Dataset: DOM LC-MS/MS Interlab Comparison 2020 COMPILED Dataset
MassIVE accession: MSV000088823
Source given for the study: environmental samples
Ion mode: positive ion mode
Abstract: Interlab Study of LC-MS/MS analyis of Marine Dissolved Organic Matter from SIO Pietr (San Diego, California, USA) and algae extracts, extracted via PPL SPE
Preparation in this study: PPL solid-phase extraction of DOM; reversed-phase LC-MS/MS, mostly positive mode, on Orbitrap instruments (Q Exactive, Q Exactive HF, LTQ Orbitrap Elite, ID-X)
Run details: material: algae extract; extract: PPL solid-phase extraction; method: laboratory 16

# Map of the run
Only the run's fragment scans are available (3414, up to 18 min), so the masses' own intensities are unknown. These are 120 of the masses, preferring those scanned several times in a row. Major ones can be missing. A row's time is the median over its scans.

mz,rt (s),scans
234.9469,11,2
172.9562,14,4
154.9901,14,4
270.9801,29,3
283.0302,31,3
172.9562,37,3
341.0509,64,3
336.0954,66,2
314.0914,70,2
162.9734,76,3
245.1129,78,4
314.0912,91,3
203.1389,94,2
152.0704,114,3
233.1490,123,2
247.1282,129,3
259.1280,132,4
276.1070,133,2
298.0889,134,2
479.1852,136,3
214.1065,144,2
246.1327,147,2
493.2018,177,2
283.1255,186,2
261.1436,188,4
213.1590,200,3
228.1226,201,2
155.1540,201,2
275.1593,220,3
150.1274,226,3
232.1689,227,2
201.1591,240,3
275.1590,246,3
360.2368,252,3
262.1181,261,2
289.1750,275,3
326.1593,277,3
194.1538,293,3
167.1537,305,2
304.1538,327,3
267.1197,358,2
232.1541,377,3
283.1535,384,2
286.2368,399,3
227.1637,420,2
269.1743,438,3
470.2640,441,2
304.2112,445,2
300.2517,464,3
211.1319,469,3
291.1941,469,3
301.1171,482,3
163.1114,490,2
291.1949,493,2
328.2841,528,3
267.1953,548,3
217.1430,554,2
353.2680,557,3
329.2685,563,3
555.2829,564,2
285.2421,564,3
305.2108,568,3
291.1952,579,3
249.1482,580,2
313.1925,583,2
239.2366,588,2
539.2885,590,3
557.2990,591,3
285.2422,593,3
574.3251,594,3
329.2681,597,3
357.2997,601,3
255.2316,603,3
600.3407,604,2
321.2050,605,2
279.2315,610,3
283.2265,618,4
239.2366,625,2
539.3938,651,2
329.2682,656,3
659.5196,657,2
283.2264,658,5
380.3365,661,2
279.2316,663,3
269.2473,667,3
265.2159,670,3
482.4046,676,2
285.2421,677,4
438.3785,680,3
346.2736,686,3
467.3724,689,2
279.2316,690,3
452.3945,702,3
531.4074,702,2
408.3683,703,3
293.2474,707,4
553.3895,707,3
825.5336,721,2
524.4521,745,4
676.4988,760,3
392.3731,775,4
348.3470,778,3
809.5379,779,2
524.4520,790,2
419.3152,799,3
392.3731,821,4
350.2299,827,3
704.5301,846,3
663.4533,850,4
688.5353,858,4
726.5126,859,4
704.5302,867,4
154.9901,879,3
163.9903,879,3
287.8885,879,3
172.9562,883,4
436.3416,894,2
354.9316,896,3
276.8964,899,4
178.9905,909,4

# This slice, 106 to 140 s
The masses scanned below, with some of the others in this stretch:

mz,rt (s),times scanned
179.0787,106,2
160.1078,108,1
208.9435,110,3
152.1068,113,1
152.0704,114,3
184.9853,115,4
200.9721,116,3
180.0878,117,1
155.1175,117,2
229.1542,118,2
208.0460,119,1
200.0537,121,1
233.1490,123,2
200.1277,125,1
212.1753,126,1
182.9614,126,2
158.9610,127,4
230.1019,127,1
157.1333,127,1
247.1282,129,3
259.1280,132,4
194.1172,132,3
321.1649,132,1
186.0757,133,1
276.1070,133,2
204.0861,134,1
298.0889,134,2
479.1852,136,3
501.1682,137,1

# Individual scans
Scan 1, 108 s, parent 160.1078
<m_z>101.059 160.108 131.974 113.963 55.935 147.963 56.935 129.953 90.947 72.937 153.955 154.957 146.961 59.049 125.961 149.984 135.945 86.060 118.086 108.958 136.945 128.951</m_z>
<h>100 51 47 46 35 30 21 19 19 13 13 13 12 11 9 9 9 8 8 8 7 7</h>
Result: Composition C6H14N3O2+; not identified further. A better scan would help confirm this. Some main peaks are unassigned, so the spectrum may be mixed.

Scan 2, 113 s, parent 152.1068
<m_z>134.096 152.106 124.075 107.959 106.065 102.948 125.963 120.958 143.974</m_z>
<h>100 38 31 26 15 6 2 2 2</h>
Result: C9H14NO+; most likely C9H13NO as [M+H]+. No structure assigned. Confidence 0.96.
Annotated peaks: 106.065 C7H8N+ (loss of C2H6O) | 124.075 C7H10NO+ (loss of C2H4) | 134.096 C9H12N+ (loss of H2O) | 152.106 C9H14NO+ (precursor)

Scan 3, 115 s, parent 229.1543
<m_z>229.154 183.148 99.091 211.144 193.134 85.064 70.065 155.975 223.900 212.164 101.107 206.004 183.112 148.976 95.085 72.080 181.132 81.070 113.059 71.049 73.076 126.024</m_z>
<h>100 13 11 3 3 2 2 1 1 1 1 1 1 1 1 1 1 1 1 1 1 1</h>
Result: C11H21N2O3+; most likely C11H20N2O3 as [M+H]+. No structure assigned. Confidence 0.84.
Annotated peaks: 70.065 C4H8N+ (loss of C7H13NO3) | 71.049 C4H7O+ (loss of C7H14N2O2) | 72.080 C4H10N+ (loss of C7H11NO3) | 73.076 C3H9N2+ (loss of C8H12O3) | 81.070 C6H9+ (loss of C5H12N2O3) | 85.064 C5H9O+ (loss of C6H12N2O2) | 95.085 C7H11+ (loss of C4H10N2O3) | 99.091 C5H11N2+ (loss of C6H10O3) | 101.107 C5H13N2+ (loss of C6H8O3) | 113.059 C6H9O2+ (loss of C5H12N2O) | 181.132 C10H17N2O+ (loss of CH4O2) | 183.112 C9H15N2O2+ (loss of C2H6O) | 183.148 C10H19N2O+ (loss of CH2O2) | 193.134 C11H17N2O+ (loss of 2 H2O) | 211.144 C11H19N2O2+ (loss of H2O) | 229.154 C11H21N2O3+ (precursor)

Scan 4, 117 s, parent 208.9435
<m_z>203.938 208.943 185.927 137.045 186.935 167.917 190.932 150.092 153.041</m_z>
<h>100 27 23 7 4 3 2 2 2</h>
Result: Reads as inorganic or metal-containing ion. Confidence 0.80.

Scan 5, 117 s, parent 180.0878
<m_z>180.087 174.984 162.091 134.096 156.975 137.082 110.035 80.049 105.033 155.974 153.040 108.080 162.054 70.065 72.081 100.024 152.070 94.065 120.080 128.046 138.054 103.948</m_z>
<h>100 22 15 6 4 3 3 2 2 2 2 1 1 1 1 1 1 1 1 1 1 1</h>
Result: Ion formula probably C7H10N5O+. The call may need more than this one scan.

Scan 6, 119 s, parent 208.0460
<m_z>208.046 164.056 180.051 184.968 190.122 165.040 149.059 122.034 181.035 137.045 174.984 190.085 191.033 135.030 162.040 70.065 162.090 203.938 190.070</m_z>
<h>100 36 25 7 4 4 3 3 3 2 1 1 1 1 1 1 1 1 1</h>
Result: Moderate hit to Pterin-6-carboxylic acid, C(=O)(O)c1cnc2[nH]c(N)nc(=O)c2n1; C7H5N5O3 as [M+H]+. The formula is firmer than the structure.
Annotated peaks: 122.034 C5H4N3O+ (loss of C2H2N2O2) | 137.045 C5H5N4O+ (loss of C2HNO2) | 162.040 C6H4N5O+ (loss of CH2O2) | 164.056 C6H6N5O+ (loss of CO2) | 165.040 C6H5N4O2+ (loss of HNCO) | 180.051 C6H6N5O2+ (loss of CO) | 181.035 C6H5N4O3+ (loss of HCN) | 208.046 C7H6N5O3+ (precursor)

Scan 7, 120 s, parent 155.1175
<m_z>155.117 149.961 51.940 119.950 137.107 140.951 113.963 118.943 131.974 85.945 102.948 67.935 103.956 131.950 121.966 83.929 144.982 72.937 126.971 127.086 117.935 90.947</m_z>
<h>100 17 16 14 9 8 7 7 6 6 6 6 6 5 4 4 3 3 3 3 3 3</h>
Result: C8H15N2O+; most likely C8H14N2O as [M+H]+. No structure assigned.

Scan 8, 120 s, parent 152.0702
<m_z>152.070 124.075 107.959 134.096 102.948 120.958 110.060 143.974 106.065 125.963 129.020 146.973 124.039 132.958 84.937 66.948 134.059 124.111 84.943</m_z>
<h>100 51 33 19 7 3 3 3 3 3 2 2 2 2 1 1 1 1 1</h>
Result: Composition C8H10NO2+; not identified further. A better scan would help confirm this.

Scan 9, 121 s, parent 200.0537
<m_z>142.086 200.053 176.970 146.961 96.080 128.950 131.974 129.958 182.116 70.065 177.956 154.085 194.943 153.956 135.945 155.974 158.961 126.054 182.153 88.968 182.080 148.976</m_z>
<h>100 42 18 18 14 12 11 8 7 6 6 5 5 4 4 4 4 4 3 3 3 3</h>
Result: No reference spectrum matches. No confident formula. Low-mass fragments fit 96.080 C6H10N+, 70.065 C4H8N+.

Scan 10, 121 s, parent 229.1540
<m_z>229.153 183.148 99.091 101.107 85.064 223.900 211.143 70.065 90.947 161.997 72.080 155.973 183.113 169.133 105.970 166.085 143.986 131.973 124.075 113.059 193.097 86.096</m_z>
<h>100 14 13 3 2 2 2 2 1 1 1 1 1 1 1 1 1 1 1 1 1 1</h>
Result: C11H21N2O3+; most likely C11H20N2O3 as [M+H]+. No structure assigned. Confidence 0.81.
Annotated peaks: 70.065 C4H8N+ (loss of C7H13NO3) | 72.080 C4H10N+ (loss of C7H11NO3) | 85.064 C5H9O+ (loss of C6H12N2O2) | 86.096 C5H12N+ (loss of C6H9NO3) | 99.091 C5H11N2+ (loss of C6H10O3) | 101.107 C5H13N2+ (loss of C6H8O3) | 113.059 C6H9O2+ (loss of C5H12N2O) | 124.075 C7H10NO+ (loss of C4H11NO2) | 166.085 C9H12NO2+ | 169.133 C9H17N2O+ (loss of C2H4O2) | 183.113 C9H15N2O2+ (loss of C2H6O) | 183.148 C10H19N2O+ (loss of CH2O2) | 211.143 C11H19N2O2+ (loss of H2O) | 229.153 C11H21N2O3+ (precursor)

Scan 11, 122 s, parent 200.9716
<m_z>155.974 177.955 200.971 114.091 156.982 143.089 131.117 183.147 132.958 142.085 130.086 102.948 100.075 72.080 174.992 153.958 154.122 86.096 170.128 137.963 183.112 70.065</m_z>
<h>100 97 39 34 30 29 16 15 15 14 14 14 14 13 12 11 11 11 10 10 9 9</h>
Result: Reads as iron adduct ion (FeC5H7NO4+). Confidence 0.96.

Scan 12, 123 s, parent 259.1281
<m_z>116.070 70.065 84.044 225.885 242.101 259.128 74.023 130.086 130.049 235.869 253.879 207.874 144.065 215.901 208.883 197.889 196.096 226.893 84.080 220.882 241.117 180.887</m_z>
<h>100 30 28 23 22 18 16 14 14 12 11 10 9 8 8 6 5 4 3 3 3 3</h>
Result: C11H19N2O5+; most likely C11H18N2O5 as [M+H]+. No structure assigned. Confidence 0.99. Class: Carboxylic acids and derivatives.
Annotated peaks: 70.065 C4H8N+ (loss of C7H11NO5) | 74.023 C2H4NO2+ (loss of C9H15NO3) | 84.044 C4H6NO+ (loss of C7H13NO4) | 116.070 C5H10NO2+ (loss of C6H9NO3) | 130.049 C5H8NO3+ (loss of C6H11NO2) | 130.086 C6H12NO2+ (loss of C5H7NO3) | 144.065 C6H10NO3+ (loss of C5H9NO2) | 196.096 C10H14NO3+ (loss of CH5NO2) | 242.101 C11H16NO5+ (loss of NH3) | 259.128 C11H19N2O5+ (precursor)

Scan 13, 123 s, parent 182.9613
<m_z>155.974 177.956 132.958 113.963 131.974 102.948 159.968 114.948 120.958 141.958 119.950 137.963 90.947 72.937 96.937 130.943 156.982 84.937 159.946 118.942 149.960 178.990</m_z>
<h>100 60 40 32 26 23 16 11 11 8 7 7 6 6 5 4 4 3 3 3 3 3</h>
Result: Reads as inorganic or metal-containing ion. Confidence 0.80.

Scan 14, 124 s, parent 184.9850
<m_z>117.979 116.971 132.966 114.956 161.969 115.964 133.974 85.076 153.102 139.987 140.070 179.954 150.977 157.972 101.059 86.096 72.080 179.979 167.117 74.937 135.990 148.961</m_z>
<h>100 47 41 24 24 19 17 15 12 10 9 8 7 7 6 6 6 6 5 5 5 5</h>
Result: Reads as inorganic or metal-containing ion. Confidence 0.80.

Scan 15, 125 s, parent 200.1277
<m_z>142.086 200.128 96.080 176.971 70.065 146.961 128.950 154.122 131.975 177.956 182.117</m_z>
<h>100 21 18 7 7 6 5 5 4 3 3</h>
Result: [M+H]+ of C10H17NO3; best candidate, uncertain: CC(=O)CC(C)N1CCCC1C(=O)O. Confidence 0.64. Class: Carboxylic acids and derivatives.
Annotated peaks: 70.065 C4H8N+ (loss of C6H10O3) | 96.080 C6H10N+ (loss of C4H8O3) | 142.086 C7H12NO2+ (loss of C3H6O) | 154.122 C9H16NO+ (loss of CH2O2) | 200.128 C10H18NO3+ (precursor)
Possible structures for C10H17NO3 [M+H]+ (probability): CC(=O)CC(C)N1CCCC1C(=O)O 64% | CC(=O)CC1CCCC(C(=O)O)N1C (in silico) 3% | none of these 33%

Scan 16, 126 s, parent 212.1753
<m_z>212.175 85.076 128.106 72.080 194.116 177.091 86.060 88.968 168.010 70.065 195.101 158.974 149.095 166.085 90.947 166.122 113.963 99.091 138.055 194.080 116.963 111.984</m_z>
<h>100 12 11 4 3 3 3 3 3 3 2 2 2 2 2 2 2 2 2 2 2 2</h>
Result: Ion formula probably C11H22N3O+. Another ion of the same compound would help confirm this. Confidence 0.83.
Annotated peaks: 70.065 C4H8N+ (loss of C7H14N2O) | 72.080 C4H10N+ (loss of C7H12N2O) | 85.076 C4H9N2+ (loss of C7H13NO) | 86.060 C4H8NO+ (loss of C7H14N2) | 99.091 C5H11N2+ (loss of C6H11NO) | 128.106 C7H14NO+ (loss of C4H8N2) | 166.122 C10H16NO+ (loss of CH6N2) | 212.175 C11H22N3O+ (precursor)

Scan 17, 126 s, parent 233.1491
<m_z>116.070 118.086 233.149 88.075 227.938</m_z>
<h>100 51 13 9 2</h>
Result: C10H21N2O4+; most likely C10H20N2O4 as [M+H]+. No structure assigned. Confidence 0.73.
Annotated peaks: 88.075 C4H10NO+ (loss of C6H11NO3) | 116.070 C5H10NO2+ (loss of C5H11NO2) | 118.086 C5H12NO2+ (loss of C5H9NO2) | 233.149 C10H21N2O4+ (precursor)
Possible structures for C10H20N2O4 [M+H]+ (probability): 2-[bis(2-hydroxyethyl)amino]-1-morpholin-4-ylethanone, O=C(CN(CCO)CCO)N1CCOCC1 13% | OCCN1CCOC1C1OCCN1CCO 5% | none of these 82%

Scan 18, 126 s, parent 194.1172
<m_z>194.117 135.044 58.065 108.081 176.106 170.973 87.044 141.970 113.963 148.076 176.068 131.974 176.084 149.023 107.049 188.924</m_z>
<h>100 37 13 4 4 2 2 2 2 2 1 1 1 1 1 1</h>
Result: Composition C11H16NO2+; not identified further. Confidence 1.00.
Annotated peaks: 58.065 C3H8N+ (loss of C8H8O2) | 87.044 C4H7O2+ (loss of C7H9N) | 108.081 C7H10N+ (loss of C4H6O2) | 135.044 C8H7O2+ (loss of C3H9N) | 148.076 C9H10NO+ (loss of C2H6O) | 176.106 C11H14NO+ (loss of H2O) | 194.117 C11H16NO2+ (precursor)

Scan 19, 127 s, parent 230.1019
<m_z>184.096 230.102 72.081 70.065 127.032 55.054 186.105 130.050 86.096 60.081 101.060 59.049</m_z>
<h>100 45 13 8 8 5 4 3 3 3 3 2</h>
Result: Composition C10H16NO5+; not identified further. Confidence 1.00.
Annotated peaks: 55.054 C4H7+ (loss of C6H9NO5) | 70.065 C4H8N+ (loss of C6H8O5) | 72.081 C4H10N+ (loss of C6H6O5) | 184.096 C9H14NO3+ (loss of CH2O2) | 230.102 C10H16NO5+ (precursor)

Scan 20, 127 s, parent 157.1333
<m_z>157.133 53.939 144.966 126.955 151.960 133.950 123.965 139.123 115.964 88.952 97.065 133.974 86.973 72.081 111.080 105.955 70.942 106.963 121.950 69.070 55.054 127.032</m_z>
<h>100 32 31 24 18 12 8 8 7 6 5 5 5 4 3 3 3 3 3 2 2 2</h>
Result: Ion formula probably C8H17N2O+. The call may need more than this one scan. Some main peaks are unassigned, so the spectrum may be mixed.

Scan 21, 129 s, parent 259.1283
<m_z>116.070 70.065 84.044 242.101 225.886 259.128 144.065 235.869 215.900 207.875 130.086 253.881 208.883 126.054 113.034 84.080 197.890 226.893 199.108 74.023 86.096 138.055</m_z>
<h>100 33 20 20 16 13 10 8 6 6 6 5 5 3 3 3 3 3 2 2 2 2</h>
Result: C11H19N2O5+; most likely C11H18N2O5 as [M+H]+. No structure assigned. Confidence 0.98.
Annotated peaks: 70.065 C4H8N+ (loss of C7H11NO5) | 84.044 C4H6NO+ (loss of C7H13NO4) | 116.070 C5H10NO2+ (loss of C6H9NO3) | 130.086 C6H12NO2+ (loss of C5H7NO3) | 144.065 C6H10NO3+ (loss of C5H9NO2) | 242.101 C11H16NO5+ (loss of NH3) | 259.128 C11H19N2O5+ (precursor)

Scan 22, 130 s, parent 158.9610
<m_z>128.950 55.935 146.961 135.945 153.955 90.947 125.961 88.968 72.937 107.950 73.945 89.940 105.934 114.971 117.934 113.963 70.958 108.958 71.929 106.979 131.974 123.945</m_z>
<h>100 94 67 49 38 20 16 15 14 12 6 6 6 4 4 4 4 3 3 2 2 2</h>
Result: Reads as inorganic or metal-containing ion. Confidence 0.80.

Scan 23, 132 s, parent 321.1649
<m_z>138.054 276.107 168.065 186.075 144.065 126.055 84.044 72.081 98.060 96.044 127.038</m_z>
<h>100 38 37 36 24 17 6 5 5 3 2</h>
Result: Composition C13H25N2O7+; not identified further. Confidence 1.00.
Annotated peaks: 72.081 C4H10N+ | 84.044 C4H6NO+ | 98.060 C5H8NO+ | 126.055 C6H8NO2+ (loss of C7H17NO5) | 138.054 C7H8NO2+ | 144.065 C6H10NO3+ (loss of C7H15NO4) | 168.065 C8H10NO3+ | 186.075 C8H12NO4+ (loss of C5H13NO3) | 276.107 C11H18NO7+ (loss of C2H7N)

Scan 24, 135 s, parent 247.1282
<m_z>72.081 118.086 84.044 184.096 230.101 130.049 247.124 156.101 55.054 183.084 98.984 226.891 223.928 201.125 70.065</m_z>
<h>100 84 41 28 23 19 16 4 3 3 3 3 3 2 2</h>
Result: [M+H]+ of C10H18N2O5, probably gamma-glutamylvaline, CC(C)C(NC(=O)CCC(N)C(=O)O)C(=O)O. Confidence 0.71.
Annotated peaks: 72.081 C4H10N+ valine immonium | 84.044 C4H6NO+ (loss of C6H13NO4) | 118.086 C5H12NO2+ from *NC(C(=O)O)C(C)C | 130.049 C5H8NO3+ from *C(=O)CCC(N)C(=O)O | 156.101 C8H14NO2+ (loss of C2H5NO3) | 184.096 C9H14NO3+ (loss of CH5NO2) | 230.101 C10H16NO5+ (loss of NH3)
Possible structures for C10H18N2O5 [M+H]+ (probability): gamma-glutamylvaline, CC(C)C(NC(=O)CCC(N)C(=O)O)C(=O)O 71% | 2-amino-5-[[(1S)-1-carboxybutyl]amino]-5-oxopentanoic acid, CCCC(NC(=O)CCC(N)C(=O)O)C(=O)O 4% | none of these 25%

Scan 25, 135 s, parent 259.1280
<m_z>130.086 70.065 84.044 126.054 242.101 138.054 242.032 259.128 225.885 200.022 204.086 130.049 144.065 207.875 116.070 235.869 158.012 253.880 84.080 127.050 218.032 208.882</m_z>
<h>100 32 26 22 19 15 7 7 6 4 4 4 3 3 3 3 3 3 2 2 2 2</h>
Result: C11H19N2O5+; most likely C11H18N2O5 as [M+H]+. No structure assigned. Confidence 0.95. Class: Carboxylic acids and derivatives.
Annotated peaks: 70.065 C4H8N+ (loss of C7H11NO5) | 84.044 C4H6NO+ (loss of C7H13NO4) | 126.054 C6H8NO2+ (loss of C5H11NO3) | 130.086 C6H12NO2+ (loss of C5H7NO3) | 138.054 C7H8NO2+ (loss of C4H11NO3) | 204.086 C8H14NO5+ (loss of C3H5N) | 242.101 C11H16NO5+ (loss of NH3) | 259.128 C11H19N2O5+ (precursor)
Possible structures for C11H18N2O5 [M+H]+ (probability): COC(=O)C1CCCN1C(=O)CCC(N)C(=O)O (in silico) 14% | none of these 86%

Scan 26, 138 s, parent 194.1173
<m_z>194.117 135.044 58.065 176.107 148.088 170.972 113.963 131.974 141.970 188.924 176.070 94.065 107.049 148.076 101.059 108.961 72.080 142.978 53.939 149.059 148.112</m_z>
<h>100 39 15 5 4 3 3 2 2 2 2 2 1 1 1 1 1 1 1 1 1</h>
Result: C11H16NO2+; most likely C11H16NO2 as [M]+. No structure assigned. Confidence 0.83.
Annotated peaks: 58.065 C3H8N+ (loss of C8H8O2) | 135.044 C8H7O2+ (loss of C3H9N) | 148.088 C10H12O+• | 176.107 C11H14NO+ (loss of H2O) | 194.117 C11H16NO2+ (precursor)
Possible structures for C11H16NO2 [M]+ (probability): (4-carboxyphenyl)methyl-trimethylazanium, C[N+](C)(C)Cc1ccc(C(=O)O)cc1 50% | (3-carboxyphenyl)methyl-trimethylazanium, C[N+](C)(C)Cc1cccc(C(=O)O)c1 6% | none of these 44%

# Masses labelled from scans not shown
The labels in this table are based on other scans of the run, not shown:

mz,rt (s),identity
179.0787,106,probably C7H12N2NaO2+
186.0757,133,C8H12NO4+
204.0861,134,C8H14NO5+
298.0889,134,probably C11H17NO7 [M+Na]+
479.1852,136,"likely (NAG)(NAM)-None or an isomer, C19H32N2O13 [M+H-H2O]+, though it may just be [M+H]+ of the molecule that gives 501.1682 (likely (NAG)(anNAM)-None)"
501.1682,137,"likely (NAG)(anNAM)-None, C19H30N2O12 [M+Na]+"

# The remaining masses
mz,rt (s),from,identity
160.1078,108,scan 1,probably C6H14N3O2+ (the spectrum may be mixed)
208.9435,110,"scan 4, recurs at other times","probably an inorganic or metal-containing ion (perhaps background, or a peak's tail)"
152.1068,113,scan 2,probably C9H13NO [M+H]+
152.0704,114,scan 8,probably C8H10NO2+
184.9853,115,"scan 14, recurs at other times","probably an inorganic or metal-containing ion (perhaps background, or a peak's tail)"
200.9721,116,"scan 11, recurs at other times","probably an iron adduct ion (perhaps background, or a peak's tail)"
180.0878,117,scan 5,tentatively C7H10N5O+
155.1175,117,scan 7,probably C8H14N2O [M+H]+
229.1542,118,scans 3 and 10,probably C11H20N2O3 [M+H]+
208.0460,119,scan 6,"tentatively Pterin-6-carboxylic acid or an isomer, C7H5N5O3 [M+H]+"
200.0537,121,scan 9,unlabelled
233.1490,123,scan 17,probably C10H20N2O4 [M+H]+
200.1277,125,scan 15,"tentatively CC(=O)CC(C)N1CCCC1C(=O)O, C10H17NO3 [M+H]+"
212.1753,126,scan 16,tentatively C11H22N3O+
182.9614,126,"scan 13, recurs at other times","probably an inorganic or metal-containing ion (perhaps background, or a peak's tail)"
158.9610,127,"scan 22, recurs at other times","probably an inorganic or metal-containing ion (perhaps background, or a peak's tail)"
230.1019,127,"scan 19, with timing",probably [M+H-NH3]+ of the molecule that gives 247.1282 (likely gamma-glutamylvaline)
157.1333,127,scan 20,tentatively C8H17N2O+ (the spectrum may be mixed)
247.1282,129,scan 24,"likely gamma-glutamylvaline, C10H18N2O5 [M+H]+"
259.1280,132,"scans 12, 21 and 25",probably C11H18N2O5 [M+H]+
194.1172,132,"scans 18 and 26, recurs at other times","probably C11H16NO2 [M]+ (perhaps background, or a peak's tail)"
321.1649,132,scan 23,C13H25N2O7+
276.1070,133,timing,probably [M+H]+ of the molecule that gives 298.0889 (C11H17NO7)

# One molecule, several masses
- At 129 s, 2 masses probably come from one molecule, likely gamma-glutamylvaline (C10H18N2O5): 247.1282 [M+H]+ and 230.1019 [M+H-NH3]+.
- At 134 s, 2 masses probably come from one molecule, C11H17NO7: 298.0889 [M+Na]+ and 276.1070 [M+H]+.